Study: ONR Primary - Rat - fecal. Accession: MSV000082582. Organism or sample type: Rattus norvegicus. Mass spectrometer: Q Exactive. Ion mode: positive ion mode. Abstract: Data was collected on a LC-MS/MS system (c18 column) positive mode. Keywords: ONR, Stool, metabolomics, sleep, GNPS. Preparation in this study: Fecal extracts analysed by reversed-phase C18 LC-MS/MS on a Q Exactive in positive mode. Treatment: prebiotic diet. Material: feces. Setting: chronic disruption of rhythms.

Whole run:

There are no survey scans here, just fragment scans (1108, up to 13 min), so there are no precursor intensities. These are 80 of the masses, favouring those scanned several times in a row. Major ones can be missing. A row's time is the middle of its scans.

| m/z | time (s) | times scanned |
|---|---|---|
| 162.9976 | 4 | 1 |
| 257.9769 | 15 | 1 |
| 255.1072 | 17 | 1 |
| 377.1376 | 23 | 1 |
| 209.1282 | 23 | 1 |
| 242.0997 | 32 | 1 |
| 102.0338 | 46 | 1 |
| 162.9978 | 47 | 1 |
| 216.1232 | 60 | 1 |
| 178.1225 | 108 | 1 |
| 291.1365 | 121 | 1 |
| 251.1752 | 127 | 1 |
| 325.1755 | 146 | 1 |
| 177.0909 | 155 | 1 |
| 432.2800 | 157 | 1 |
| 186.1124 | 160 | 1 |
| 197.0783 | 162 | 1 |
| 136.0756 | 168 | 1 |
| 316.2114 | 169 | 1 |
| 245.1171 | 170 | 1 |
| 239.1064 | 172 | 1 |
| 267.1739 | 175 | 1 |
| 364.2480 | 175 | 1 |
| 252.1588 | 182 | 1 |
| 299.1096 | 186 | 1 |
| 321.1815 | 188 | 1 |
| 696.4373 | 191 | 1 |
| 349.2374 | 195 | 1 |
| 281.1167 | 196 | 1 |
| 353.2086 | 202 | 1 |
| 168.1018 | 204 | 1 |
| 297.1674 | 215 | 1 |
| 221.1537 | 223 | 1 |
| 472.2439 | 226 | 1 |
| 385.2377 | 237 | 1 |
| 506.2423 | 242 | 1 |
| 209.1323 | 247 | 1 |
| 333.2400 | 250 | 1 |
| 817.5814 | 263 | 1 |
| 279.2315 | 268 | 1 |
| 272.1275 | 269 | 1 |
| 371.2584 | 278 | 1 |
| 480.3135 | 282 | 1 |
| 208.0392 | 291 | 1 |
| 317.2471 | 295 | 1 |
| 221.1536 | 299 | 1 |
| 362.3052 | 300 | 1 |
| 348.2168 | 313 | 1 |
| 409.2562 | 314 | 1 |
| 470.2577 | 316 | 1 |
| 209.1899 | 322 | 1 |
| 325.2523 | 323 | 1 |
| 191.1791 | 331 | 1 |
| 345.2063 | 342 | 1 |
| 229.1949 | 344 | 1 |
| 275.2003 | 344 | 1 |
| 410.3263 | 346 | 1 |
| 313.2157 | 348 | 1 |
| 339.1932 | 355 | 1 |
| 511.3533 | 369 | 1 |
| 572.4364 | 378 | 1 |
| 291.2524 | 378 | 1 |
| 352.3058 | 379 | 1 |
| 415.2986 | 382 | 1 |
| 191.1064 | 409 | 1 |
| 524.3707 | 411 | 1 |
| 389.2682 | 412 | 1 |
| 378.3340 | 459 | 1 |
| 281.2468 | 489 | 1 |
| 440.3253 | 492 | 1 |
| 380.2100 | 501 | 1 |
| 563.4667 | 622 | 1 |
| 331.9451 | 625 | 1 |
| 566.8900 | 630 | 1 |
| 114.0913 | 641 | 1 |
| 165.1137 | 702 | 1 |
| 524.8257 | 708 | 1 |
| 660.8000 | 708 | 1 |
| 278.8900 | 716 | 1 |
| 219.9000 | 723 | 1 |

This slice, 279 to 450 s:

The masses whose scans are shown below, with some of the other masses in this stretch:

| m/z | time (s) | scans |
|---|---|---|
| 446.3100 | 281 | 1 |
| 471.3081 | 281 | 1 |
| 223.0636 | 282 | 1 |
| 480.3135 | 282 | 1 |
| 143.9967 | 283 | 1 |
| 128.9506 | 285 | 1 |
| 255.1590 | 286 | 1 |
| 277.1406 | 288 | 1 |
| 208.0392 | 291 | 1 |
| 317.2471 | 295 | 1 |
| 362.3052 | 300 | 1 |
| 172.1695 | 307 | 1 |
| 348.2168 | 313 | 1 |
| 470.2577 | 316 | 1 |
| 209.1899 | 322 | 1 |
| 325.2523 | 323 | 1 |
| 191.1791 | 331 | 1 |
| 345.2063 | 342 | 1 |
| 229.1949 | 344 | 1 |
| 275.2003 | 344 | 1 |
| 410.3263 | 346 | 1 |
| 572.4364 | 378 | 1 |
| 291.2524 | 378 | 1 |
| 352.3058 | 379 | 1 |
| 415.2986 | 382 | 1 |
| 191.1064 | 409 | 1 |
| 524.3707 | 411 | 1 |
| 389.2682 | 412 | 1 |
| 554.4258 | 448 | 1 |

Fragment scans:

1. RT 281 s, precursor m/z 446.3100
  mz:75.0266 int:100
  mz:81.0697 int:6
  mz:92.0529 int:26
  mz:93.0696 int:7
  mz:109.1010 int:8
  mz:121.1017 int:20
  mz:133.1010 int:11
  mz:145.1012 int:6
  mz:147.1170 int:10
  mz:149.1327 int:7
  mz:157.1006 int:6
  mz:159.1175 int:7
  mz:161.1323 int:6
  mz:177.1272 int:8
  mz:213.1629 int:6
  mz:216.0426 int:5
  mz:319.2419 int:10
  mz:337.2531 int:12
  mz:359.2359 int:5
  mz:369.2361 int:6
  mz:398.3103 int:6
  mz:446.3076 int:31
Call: Tentative composition C27H44NO2S+. Confidence 0.72.
Fragment ions:
  446.3076 C27H44NO2S+ precursor
  337.2531 C24H33O+
  319.2419 C24H31+
  213.1629 C16H21+
  177.1272 C12H17O+
  161.1323 C12H17+
  159.1175 C12H15+
  157.1006 C12H13+
  149.1327 C11H17+
  147.1170 C11H15+
  145.1012 C11H13+
  133.1010 C10H13+
  121.1017 C9H13+
  109.1010 C8H13+
  93.0696 C7H9+
  92.0529 C3H10NS+
  81.0697 C6H9+
  75.0266 C3H7S+
Candidates, with the chance of each:
  CSCCNC(=O)CCC(C)C1CCC2C3C(O)C(O)C4CC(O)CCC4(C)C3CCC12C as [M+H-2H2O]+ (17%)
  CSCCNC(=O)CCC(C)C1CCC2C3C(O)CC4CC(=O)CCC4(C)C3CCC12C as [M+H-H2O]+ (in silico) (6%)
  none of these (77%)

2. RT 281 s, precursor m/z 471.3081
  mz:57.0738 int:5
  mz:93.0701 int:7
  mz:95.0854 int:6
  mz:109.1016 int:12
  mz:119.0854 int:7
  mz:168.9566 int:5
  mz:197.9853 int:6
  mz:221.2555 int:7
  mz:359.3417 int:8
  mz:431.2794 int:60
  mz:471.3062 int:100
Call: Ion formula C27H44NaO5+; adduct and structure open. A better scan would help confirm this.

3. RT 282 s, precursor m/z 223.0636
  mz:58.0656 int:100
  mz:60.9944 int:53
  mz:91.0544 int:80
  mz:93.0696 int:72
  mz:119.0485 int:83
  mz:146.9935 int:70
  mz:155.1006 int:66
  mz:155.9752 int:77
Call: Likely inorganic or metal-containing ion. A better scan would help confirm this. Confidence 0.78.

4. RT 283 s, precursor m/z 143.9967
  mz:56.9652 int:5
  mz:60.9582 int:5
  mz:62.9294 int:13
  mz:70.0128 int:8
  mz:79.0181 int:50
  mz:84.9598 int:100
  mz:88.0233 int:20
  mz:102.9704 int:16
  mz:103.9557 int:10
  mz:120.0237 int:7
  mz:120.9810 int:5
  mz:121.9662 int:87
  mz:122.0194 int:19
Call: Likely inorganic or metal-containing ion. A better scan would help confirm this. Confidence 0.78.

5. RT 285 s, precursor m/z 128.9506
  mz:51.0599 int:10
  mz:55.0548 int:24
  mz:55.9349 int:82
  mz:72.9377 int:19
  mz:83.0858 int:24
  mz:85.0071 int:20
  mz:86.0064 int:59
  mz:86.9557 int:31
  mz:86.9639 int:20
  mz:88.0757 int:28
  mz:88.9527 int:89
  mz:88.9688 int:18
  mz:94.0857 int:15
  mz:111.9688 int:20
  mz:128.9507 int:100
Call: Likely inorganic or metal-containing ion. Confidence 0.80.

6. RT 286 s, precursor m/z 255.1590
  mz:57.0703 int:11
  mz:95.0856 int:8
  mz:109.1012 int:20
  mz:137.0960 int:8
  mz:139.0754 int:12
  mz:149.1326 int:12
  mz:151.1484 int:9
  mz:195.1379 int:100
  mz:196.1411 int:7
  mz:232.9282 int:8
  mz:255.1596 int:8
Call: C14H23O4+; most likely C14H22O4 as [M+H]+. No structure assigned. Confidence 0.89.
Fragment ions:
  255.1596 C14H23O4+ precursor
  195.1379 C12H19O2+ loss of C2H4O2
  151.1484 C11H19+ loss of C3H4O4
  149.1326 C11H17+ loss of C3H6O4
  139.0754 C8H11O2+ loss of C6H12O2
  137.0960 C9H13O+ loss of C5H10O3
  109.1012 C8H13+ loss of C6H10O4
  95.0856 C7H11+ loss of C7H12O4
  57.0703 C4H9+ loss of C10H14O4

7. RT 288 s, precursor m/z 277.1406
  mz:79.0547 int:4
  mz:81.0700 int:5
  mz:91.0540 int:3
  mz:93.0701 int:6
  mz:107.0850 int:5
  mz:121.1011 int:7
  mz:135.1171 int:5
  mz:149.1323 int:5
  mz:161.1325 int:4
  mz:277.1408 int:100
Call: Elutes with scan 6, and together they fit one molecule, C14H22O4, as [M+H]+ there and [M+Na]+ here. That would make the ion C14H22NaO4+.
Fragment ions:
  277.1408 C14H22NaO4+ precursor
  161.1325 C12H17+ loss of C2H5NaO4
  149.1323 C11H17+ loss of C3H5NaO4
  135.1171 C10H15+ loss of C4H7NaO4
  121.1011 C9H13+ loss of C5H9NaO4
  107.0850 C8H11+ loss of C6H11NaO4
  93.0701 C7H9+ loss of C7H13NaO4
  91.0540 C7H7+ loss of C7H15NaO4
  81.0700 C6H9+ loss of C8H13NaO4
  79.0547 C6H7+ loss of C8H15NaO4

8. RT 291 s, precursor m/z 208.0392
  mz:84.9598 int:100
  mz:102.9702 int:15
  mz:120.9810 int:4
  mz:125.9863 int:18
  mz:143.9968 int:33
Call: Probably not a sample metabolite as such: calcium adduct ion, CaC7H10N3O2+. Confidence 0.80.

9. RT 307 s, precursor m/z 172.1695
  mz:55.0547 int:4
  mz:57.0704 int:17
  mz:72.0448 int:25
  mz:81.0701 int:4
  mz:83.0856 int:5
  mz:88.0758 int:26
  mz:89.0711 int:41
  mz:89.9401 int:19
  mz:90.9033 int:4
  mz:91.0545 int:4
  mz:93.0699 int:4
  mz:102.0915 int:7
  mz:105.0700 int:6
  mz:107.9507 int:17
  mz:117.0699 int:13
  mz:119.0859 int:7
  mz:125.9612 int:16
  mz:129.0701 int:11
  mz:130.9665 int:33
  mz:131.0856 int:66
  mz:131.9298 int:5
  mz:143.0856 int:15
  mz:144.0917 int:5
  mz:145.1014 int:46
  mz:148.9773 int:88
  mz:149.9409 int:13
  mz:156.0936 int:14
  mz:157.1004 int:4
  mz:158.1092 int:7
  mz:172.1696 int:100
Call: Tentative composition C10H22NO+. Some main peaks are unassigned, so the spectrum may be mixed.

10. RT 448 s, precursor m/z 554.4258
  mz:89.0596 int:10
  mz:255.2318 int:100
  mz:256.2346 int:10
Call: Small ions: 89.0596 C4H9O2+. Formula candidates: C28H60NO9+, score 0.30. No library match.

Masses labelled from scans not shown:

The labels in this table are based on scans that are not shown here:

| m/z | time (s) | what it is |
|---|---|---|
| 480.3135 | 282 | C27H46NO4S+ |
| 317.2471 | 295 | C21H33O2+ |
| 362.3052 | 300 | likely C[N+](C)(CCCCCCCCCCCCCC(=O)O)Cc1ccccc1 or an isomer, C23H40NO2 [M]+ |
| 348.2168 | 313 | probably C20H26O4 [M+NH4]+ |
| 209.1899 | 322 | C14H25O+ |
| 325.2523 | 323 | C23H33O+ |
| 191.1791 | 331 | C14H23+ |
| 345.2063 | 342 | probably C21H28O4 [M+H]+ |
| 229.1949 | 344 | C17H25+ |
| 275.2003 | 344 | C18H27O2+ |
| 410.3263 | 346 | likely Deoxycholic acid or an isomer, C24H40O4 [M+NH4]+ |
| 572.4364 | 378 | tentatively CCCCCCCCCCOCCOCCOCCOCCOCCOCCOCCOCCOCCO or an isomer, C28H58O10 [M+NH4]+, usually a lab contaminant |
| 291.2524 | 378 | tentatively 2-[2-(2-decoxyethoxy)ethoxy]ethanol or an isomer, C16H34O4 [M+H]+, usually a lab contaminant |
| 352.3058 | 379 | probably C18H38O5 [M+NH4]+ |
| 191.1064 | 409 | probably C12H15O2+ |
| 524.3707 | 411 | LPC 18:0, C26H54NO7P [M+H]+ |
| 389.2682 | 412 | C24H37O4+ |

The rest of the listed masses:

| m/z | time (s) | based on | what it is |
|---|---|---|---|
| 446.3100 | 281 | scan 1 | tentatively C27H44NO2S+ |
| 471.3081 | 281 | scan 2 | probably C27H44NaO5+ |
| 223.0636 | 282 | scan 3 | probably an inorganic or metal-containing ion |
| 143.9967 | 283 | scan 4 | probably an inorganic or metal-containing ion |
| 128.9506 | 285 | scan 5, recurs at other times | probably an inorganic or metal-containing ion (perhaps background, or a peak's tail) |
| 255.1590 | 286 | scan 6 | probably C14H22O4 [M+H]+ |
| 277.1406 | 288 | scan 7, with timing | probably [M+Na]+ of the molecule that gives 255.1590 (C14H22O4) |
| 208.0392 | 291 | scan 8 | probably a calcium adduct ion |
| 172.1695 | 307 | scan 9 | tentatively C10H22NO+ (the spectrum may be mixed) |
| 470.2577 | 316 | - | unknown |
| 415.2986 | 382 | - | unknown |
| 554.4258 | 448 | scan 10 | unknown |

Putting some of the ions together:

- At 286 s, 2 masses probably come from one molecule, C14H22O4: 255.1590 [M+H]+ and 277.1406 [M+Na]+.